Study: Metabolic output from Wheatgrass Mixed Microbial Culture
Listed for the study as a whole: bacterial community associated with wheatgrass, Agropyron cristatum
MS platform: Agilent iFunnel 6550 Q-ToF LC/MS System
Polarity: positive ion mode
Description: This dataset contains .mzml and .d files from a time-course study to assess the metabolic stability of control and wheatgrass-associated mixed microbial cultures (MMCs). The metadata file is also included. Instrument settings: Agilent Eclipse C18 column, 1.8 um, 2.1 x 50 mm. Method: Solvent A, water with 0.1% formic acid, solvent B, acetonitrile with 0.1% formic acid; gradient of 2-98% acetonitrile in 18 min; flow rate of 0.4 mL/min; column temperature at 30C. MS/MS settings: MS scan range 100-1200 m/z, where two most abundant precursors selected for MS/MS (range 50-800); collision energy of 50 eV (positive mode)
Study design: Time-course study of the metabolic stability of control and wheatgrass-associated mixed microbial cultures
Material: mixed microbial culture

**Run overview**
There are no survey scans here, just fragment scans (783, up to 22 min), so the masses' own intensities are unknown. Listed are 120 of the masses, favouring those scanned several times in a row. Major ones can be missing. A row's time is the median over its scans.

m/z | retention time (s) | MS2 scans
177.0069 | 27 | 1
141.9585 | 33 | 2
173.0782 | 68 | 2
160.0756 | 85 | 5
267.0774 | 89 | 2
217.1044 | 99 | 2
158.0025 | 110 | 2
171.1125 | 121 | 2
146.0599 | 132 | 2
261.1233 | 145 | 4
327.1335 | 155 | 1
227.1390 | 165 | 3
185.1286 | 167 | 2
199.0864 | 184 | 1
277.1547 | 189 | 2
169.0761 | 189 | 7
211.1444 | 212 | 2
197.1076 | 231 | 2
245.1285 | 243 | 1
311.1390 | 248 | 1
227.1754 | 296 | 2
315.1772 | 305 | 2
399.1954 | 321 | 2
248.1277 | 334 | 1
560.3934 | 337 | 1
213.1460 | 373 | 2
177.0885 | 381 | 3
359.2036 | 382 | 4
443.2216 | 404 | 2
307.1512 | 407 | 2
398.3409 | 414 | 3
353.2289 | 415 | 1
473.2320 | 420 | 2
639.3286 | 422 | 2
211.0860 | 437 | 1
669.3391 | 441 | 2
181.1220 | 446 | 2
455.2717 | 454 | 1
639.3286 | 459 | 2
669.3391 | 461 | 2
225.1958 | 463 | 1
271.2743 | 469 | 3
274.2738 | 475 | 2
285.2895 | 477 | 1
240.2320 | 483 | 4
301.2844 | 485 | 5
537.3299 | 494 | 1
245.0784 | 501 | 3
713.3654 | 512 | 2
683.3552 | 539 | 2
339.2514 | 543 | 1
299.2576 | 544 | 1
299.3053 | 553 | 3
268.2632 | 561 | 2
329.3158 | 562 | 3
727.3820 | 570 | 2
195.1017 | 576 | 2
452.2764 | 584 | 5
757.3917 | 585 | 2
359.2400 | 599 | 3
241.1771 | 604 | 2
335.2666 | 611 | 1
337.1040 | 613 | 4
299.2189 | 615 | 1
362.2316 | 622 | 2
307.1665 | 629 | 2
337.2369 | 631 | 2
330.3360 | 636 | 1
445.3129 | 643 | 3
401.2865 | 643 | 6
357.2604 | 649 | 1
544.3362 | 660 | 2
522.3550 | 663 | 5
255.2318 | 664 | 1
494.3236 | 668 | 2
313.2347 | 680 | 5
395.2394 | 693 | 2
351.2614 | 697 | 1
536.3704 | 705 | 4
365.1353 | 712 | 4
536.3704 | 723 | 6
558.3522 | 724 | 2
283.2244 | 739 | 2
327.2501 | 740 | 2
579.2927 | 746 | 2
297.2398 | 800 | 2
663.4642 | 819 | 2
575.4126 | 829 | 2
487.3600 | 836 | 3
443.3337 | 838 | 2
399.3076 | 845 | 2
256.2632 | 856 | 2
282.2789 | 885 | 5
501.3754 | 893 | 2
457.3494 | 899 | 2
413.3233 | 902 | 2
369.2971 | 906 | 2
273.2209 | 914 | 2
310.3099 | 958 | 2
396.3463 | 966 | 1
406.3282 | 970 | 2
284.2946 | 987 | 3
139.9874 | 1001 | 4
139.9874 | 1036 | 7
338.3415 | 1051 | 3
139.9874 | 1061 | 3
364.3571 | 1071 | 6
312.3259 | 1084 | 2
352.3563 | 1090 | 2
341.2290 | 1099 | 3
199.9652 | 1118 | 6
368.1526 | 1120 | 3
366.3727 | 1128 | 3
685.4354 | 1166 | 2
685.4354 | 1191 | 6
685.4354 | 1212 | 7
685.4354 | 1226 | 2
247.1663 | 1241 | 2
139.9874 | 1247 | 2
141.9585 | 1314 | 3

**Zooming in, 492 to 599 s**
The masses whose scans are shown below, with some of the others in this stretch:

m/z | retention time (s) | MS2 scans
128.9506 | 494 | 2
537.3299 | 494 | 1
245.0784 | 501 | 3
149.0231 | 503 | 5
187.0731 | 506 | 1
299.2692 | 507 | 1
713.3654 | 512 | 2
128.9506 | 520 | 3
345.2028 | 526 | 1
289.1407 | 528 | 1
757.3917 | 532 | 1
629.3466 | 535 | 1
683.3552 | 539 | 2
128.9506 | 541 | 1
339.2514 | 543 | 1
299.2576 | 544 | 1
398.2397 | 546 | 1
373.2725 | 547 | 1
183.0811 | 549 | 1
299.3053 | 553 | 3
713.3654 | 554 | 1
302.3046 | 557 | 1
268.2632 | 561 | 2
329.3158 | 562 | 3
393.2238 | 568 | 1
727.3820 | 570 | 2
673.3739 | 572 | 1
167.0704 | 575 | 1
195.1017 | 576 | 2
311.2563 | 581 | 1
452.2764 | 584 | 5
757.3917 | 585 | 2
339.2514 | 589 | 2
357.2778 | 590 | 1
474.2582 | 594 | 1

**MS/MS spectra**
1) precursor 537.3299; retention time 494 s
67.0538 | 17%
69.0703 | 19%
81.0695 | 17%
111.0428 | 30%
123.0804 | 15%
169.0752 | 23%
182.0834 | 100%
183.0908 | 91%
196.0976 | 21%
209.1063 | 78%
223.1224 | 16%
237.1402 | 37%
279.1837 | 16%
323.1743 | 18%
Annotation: Low-mass fragments fit 123.0804 C8H11O+, 81.0695 C6H9+, 67.0538 C5H7+.

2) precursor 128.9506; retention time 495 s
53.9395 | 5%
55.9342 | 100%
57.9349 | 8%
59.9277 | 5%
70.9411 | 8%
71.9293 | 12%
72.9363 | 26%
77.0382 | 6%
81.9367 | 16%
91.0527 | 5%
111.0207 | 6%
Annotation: Reads as inorganic or metal-containing ion.

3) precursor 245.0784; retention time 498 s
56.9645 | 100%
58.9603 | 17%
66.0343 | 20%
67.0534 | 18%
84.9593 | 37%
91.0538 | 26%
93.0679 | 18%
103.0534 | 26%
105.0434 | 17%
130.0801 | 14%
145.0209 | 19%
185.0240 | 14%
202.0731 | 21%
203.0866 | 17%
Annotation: Best ion formula, uncertain: C12H14NaO4+. Some main peaks are unassigned, so the spectrum may be mixed.

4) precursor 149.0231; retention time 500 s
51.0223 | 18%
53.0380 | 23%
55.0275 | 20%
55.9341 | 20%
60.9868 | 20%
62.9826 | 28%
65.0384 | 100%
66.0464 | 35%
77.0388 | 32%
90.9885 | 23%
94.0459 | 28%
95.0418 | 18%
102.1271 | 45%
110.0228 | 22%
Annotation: The ion is C8H5O3+. Some main peaks are unassigned, so the spectrum may be mixed.

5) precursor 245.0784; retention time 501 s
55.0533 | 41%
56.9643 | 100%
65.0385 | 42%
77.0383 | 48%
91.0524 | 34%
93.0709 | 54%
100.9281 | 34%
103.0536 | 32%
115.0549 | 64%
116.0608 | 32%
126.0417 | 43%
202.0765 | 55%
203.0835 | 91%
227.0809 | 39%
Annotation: Low-mass fragments fit 103.0536 C8H7+, 77.0383 C6H5+, 65.0385 C5H5+.

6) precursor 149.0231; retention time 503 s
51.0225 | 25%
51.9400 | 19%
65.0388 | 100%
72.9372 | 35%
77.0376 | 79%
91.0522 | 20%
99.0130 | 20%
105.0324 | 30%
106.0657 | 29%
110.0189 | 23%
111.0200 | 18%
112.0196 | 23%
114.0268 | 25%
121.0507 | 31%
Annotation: The ion is C8H5O3+. Some main peaks are unassigned, so the spectrum may be mixed.

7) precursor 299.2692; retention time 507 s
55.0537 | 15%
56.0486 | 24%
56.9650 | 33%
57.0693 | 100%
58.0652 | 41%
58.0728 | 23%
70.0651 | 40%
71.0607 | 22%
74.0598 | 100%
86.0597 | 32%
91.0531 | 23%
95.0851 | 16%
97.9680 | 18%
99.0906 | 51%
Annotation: Best ion formula, uncertain: C17H35N2O2+. The call may need more than this one scan.
Chance of each structure for C17H34N2O2 [M+H]+:
- 17% N-carbamoylhexadecanamide, CCCCCCCCCCCCCCCC(=O)NC(N)=O
- 83% something else
Fragment ions:
- m/z 99.0906 C5H11N2+
- m/z 95.0851 C7H11+
- m/z 91.0531 C7H7+
- m/z 86.0597 C4H8NO+
- m/z 74.0598 C3H8NO+
- m/z 71.0607 C3H7N2+
- m/z 70.0651 C4H8N+
- m/z 58.0652 C3H8N+
- m/z 57.0693 C4H9+
- m/z 56.0486 C3H6N+
- m/z 55.0537 C4H7+

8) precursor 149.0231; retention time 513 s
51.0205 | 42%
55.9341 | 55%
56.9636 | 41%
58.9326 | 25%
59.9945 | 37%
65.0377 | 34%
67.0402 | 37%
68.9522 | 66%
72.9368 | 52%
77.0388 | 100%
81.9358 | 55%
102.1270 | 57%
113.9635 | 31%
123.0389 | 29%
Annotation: Best ion formula, uncertain: C8H5O3+. Some main peaks are unassigned, so the spectrum may be mixed.

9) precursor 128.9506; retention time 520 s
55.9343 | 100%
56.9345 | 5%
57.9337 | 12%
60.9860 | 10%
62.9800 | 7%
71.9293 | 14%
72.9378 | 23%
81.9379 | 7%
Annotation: Reads as inorganic or metal-containing ion.

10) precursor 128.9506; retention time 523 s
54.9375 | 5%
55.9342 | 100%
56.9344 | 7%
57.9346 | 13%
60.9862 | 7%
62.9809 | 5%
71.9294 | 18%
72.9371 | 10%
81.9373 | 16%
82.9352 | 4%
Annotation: Reads as inorganic or metal-containing ion.

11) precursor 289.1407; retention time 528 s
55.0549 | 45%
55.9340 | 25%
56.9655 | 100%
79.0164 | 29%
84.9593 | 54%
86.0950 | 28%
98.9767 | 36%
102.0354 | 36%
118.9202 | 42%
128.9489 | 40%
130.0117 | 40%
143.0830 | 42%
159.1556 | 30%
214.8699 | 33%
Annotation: Precursor loses C6H10O4 to 143.0830.

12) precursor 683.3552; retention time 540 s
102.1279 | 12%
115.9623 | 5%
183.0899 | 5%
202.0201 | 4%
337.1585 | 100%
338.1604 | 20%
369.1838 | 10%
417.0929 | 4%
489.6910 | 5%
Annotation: Low-mass fragments fit 102.1279 C6H16N+.

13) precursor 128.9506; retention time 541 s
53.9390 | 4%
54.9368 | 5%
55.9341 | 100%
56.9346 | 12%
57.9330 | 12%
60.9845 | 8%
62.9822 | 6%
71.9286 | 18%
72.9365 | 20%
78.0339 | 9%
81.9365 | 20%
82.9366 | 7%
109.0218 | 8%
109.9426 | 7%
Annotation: Reads as inorganic or metal-containing ion.

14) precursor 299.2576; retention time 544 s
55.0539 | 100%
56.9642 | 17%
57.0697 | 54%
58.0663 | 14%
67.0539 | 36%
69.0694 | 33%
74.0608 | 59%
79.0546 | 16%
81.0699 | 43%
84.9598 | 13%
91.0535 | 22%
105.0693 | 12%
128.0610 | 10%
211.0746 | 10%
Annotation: The ion is C18H35O3+.
Chance of each structure for C18H34O3 [M+H]+:
- 26% FA 18:1+1O, CCCCCCCCC1OC1CCCCCCCC(=O)O
- 4% [(Z)-16-hydroxyhexadec-9-en-7-yl] acetate, CCCCCCC(CC=CCCCCCCO)OC(C)=O
- 4% [(Z)-hexadec-9-enyl] 2-hydroxyacetate, CCCCCCC=CCCCCCCCCOC(=O)CO
- 66% something else
Fragment ions:
- m/z 105.0693 C8H9+
- m/z 91.0535 C7H7+
- m/z 81.0699 C6H9+
- m/z 79.0546 C6H7+
- m/z 69.0694 C5H9+
- m/z 67.0539 C5H7+
- m/z 57.0697 C4H9+
- m/z 55.0539 C4H7+

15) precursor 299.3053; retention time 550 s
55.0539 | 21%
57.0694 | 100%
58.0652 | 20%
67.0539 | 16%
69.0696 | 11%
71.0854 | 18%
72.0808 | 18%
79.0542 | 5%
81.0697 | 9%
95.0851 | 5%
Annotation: Likely formula C18H38N2O ([M+H]+, ion C18H39N2O+).
Fragment ions:
- m/z 95.0851 C7H11+
- m/z 81.0697 C6H9+
- m/z 79.0542 C6H7+
- m/z 72.0808 C4H10N+
- m/z 71.0854 C5H11+
- m/z 69.0696 C5H9+
- m/z 67.0539 C5H7+
- m/z 58.0652 C3H8N+
- m/z 57.0694 C4H9+
- m/z 55.0539 C4H7+

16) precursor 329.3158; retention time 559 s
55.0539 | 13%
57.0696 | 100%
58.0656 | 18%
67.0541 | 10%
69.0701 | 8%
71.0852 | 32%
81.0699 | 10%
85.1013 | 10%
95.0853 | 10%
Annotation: [M+H]+ of C19H40N2O2; a weak lead is N,N-dimethyl-3-(tetradecanoylamino)propan-1-amine oxide, CCCCCCCCCCCCCC(=O)NCCC[N+](C)(C)[O-] or something close to it. Likely class: Fatty Acyls.
Fragment ions:
- m/z 95.0853 C7H11+
- m/z 85.1013 C6H13+
- m/z 81.0699 C6H9+
- m/z 71.0852 C5H11+
- m/z 69.0701 C5H9+
- m/z 67.0541 C5H7+
- m/z 58.0656 C3H8N+
- m/z 57.0696 C4H9+
- m/z 55.0539 C4H7+

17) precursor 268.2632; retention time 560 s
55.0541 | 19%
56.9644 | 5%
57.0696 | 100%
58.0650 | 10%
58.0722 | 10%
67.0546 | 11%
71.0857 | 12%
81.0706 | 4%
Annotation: The ion is C17H34NO+.
Fragment ions:
- m/z 81.0706 C6H9+
- m/z 71.0857 C5H11+
- m/z 67.0546 C5H7+
- m/z 58.0650 C3H8N+
- m/z 57.0696 C4H9+
- m/z 55.0541 C4H7+

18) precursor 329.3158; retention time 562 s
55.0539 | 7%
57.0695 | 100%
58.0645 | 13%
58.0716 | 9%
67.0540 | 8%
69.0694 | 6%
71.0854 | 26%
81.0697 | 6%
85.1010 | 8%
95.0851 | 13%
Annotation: [M+H]+ of C19H40N2O2; a weak lead is N,N-dimethyl-3-(tetradecanoylamino)propan-1-amine oxide, CCCCCCCCCCCCCC(=O)NCCC[N+](C)(C)[O-] or something close to it.
Fragment ions:
- m/z 95.0851 C7H11+
- m/z 85.1010 C6H13+
- m/z 81.0697 C6H9+
- m/z 71.0854 C5H11+
- m/z 69.0694 C5H9+
- m/z 67.0540 C5H7+
- m/z 58.0645 C3H8N+
- m/z 57.0695 C4H9+
- m/z 55.0539 C4H7+

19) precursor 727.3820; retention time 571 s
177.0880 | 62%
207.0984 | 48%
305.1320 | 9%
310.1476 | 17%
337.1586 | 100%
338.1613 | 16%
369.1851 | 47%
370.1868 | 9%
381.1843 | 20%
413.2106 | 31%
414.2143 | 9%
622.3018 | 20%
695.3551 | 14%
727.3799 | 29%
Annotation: Best ion formula, uncertain: C27H52N12NaO10+.
Chance of each structure for C27H52N12O10 [M+Na]+:
- 46% COCN(COC)c1nc(N(COC)COC)nc(N(COC)CN(COC)c2nc(N(COC)COC)nc(N(COC)COC)n2)n1
- 54% something else
Fragment ions:
- m/z 727.3799 precursor
- m/z 695.3551 C26H48N12NaO9+ (CH4O lost)
- m/z 622.3018 C23H41N11NaO8+
- m/z 310.1476 C11H21N5NaO4+

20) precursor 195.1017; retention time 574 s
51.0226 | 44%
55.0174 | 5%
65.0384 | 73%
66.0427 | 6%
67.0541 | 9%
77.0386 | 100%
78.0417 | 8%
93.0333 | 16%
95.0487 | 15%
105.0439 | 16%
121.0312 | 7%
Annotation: Likely formula C11H14O3 ([M+H]+, ion C11H15O3+). Likely class: Benzene and substituted derivatives.
Chance of each structure for C11H14O3 [M+H]+:
- 37% Butyl paraben, CCCCOC(=O)c1ccc(O)cc1
- 18% Ethyl 4-ethoxybenzoate, CCOC(=O)c1ccc(OCC)cc1
- 9% 4-Butoxybenzoic acid, CCCCOc1ccc(C(=O)O)cc1
- 36% something else
Fragment ions:
- m/z 95.0487 C6H7O+
- m/z 93.0333 C6H5O+
- m/z 77.0386 C6H5+
- m/z 67.0541 C5H7+
- m/z 65.0384 C5H5+
- m/z 55.0174 C3H3O+
- m/z 51.0226 C4H3+

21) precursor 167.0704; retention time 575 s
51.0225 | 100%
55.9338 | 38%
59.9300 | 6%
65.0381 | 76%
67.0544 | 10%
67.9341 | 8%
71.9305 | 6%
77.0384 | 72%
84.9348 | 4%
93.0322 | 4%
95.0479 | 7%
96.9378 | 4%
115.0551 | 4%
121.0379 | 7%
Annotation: Likely formula C9H10O3 ([M+H]+, ion C9H11O3+).
Fragment ions:
- m/z 77.0384 C6H5+ (C3H6O3 lost)
- m/z 67.0544 C5H7+
- m/z 65.0381 C5H5+
- m/z 51.0225 C4H3+

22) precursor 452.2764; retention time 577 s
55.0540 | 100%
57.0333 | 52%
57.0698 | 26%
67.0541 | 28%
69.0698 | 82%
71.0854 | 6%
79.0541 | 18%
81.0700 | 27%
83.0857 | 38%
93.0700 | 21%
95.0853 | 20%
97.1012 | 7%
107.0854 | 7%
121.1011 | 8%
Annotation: Best ion formula, uncertain: C21H43NO7P+.
Fragment ions:
- m/z 121.1011 C9H13+
- m/z 107.0854 C8H11+
- m/z 97.1012 C7H13+
- m/z 95.0853 C7H11+
- m/z 93.0700 C7H9+
- m/z 83.0857 C6H11+
- m/z 81.0700 C6H9+
- m/z 79.0541 C6H7+
- m/z 71.0854 C5H11+
- m/z 69.0698 C5H9+
- m/z 67.0541 C5H7+
- m/z 57.0698 C4H9+
- m/z 57.0333 C3H5O+
- m/z 55.0540 C4H7+

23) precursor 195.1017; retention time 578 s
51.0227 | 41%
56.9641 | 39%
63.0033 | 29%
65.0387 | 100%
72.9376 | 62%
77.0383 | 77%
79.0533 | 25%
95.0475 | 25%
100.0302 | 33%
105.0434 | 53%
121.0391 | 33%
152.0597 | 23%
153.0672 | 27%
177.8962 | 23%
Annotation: Low-mass fragments fit 77.0383 C6H5+, 65.0387 C5H5+, 51.0227 C4H3+.

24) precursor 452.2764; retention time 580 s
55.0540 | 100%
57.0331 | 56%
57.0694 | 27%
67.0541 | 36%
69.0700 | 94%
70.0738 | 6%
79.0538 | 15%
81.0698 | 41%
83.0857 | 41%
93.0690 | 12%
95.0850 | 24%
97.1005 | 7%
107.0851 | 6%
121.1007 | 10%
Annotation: Best ion formula, uncertain: C21H43NO7P+. Likely class: Glycerophospholipids.
Fragment ions:
- m/z 121.1007 C9H13+
- m/z 107.0851 C8H11+
- m/z 97.1005 C7H13+
- m/z 95.0850 C7H11+
- m/z 93.0690 C7H9+
- m/z 83.0857 C6H11+
- m/z 81.0698 C6H9+
- m/z 79.0538 C6H7+
- m/z 69.0700 C5H9+
- m/z 67.0541 C5H7+
- m/z 57.0694 C4H9+
- m/z 57.0331 C3H5O+
- m/z 55.0540 C4H7+

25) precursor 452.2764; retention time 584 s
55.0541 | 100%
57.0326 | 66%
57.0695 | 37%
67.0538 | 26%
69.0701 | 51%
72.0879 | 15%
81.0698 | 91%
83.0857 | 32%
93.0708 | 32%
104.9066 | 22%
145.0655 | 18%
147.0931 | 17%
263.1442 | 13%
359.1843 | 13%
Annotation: Best ion formula, uncertain: C21H43NO7P+. A better scan would help confirm this.
Fragment ions:
- m/z 83.0857 C6H11+
- m/z 81.0698 C6H9+
- m/z 69.0701 C5H9+
- m/z 67.0538 C5H7+
- m/z 57.0695 C4H9+
- m/z 57.0326 C3H5O+
- m/z 55.0541 C4H7+

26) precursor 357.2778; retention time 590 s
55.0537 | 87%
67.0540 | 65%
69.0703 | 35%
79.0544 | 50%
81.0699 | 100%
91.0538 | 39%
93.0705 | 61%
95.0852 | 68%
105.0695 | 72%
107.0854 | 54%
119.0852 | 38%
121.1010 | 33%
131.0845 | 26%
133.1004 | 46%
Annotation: Best ion formula, uncertain: C24H37O2+.
Fragment ions:
- m/z 133.1004 C10H13+
- m/z 131.0845 C10H11+
- m/z 121.1010 C9H13+
- m/z 119.0852 C9H11+
- m/z 107.0854 C8H11+
- m/z 105.0695 C8H9+
- m/z 95.0852 C7H11+
- m/z 93.0705 C7H9+
- m/z 91.0538 C7H7+
- m/z 81.0699 C6H9+
- m/z 79.0544 C6H7+
- m/z 69.0703 C5H9+
- m/z 67.0540 C5H7+
- m/z 55.0537 C4H7+

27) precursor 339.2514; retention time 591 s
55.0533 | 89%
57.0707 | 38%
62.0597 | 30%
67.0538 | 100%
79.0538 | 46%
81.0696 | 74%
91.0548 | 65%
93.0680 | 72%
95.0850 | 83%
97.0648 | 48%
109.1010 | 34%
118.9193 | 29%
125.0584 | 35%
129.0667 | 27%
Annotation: Low-mass fragments fit 109.1010 C8H13+, 97.0648 C6H9O+, 95.0850 C7H11+, 81.0696 C6H9+, 79.0538 C6H7+, 67.0538 C5H7+, 62.0597 C2H8NO+.

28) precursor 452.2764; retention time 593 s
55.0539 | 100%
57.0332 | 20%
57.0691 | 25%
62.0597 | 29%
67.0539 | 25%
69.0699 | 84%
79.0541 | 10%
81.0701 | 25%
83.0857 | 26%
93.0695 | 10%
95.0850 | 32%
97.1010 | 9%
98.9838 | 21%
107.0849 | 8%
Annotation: Likely formula C21H42NO7P ([M+H]+, ion C21H43NO7P+). Likely class: Glycerophospholipids.
Fragment ions:
- m/z 107.0849 C8H11+
- m/z 98.9838 H4O4P+
- m/z 97.1010 C7H13+
- m/z 95.0850 C7H11+
- m/z 93.0695 C7H9+
- m/z 83.0857 C6H11+
- m/z 81.0701 C6H9+
- m/z 79.0541 C6H7+
- m/z 69.0699 C5H9+
- m/z 67.0539 C5H7+
- m/z 62.0597 C2H8NO+
- m/z 57.0691 C4H9+
- m/z 57.0332 C3H5O+
- m/z 55.0539 C4H7+

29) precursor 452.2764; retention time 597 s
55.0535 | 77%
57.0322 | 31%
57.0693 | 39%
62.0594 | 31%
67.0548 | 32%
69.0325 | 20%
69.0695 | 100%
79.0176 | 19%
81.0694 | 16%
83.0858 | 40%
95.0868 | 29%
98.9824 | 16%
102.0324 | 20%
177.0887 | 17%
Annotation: Best ion formula, uncertain: C21H43NO7P+. A better scan would help confirm this.
Fragment ions:
- m/z 83.0858 C6H11+
- m/z 81.0694 C6H9+
- m/z 79.0176 C5H3O+
- m/z 69.0695 C5H9+
- m/z 69.0325 C4H5O+
- m/z 67.0548 C5H7+
- m/z 62.0594 C2H8NO+
- m/z 57.0693 C4H9+
- m/z 55.0535 C4H7+

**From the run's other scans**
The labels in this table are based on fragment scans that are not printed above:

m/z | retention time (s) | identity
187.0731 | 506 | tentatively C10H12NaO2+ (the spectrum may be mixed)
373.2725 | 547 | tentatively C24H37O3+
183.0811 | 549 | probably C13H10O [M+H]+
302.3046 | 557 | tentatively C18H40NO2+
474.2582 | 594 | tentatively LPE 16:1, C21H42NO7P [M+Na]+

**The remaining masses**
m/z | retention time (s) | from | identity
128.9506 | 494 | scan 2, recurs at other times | probably an inorganic or metal-containing ion (perhaps background, or a peak's tail)
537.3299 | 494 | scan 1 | unknown
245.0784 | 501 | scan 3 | tentatively C12H14NaO4+ (the spectrum may be mixed)
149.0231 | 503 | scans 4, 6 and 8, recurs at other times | probably C8H5O3+ (the spectrum may be mixed) (perhaps background, or a peak's tail)
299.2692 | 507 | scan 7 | tentatively C17H35N2O2+
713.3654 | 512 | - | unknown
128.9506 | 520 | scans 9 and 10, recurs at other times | probably an inorganic or metal-containing ion (perhaps background, or a peak's tail)
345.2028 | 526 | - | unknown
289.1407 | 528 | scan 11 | unknown
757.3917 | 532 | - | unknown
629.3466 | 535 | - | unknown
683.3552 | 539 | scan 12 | unknown
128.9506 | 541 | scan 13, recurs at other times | probably an inorganic or metal-containing ion (perhaps background, or a peak's tail)
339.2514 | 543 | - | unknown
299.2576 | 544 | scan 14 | C18H35O3+
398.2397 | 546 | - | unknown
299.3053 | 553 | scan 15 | probably C18H38N2O [M+H]+
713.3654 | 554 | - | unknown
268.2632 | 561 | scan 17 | C17H34NO+
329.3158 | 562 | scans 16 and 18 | tentatively N,N-dimethyl-3-(tetradecanoylamino)propan-1-amine oxide or an isomer, C19H40N2O2 [M+H]+, usually a lab contaminant
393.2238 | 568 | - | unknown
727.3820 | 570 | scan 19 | tentatively C27H52N12NaO10+
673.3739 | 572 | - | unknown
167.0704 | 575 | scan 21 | probably C9H10O3 [M+H]+
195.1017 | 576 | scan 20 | probably C11H14O3 [M+H]+
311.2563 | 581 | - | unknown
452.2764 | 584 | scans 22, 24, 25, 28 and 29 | probably C21H42NO7P [M+H]+
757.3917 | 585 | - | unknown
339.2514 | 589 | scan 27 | unknown
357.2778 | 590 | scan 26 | tentatively C24H37O2+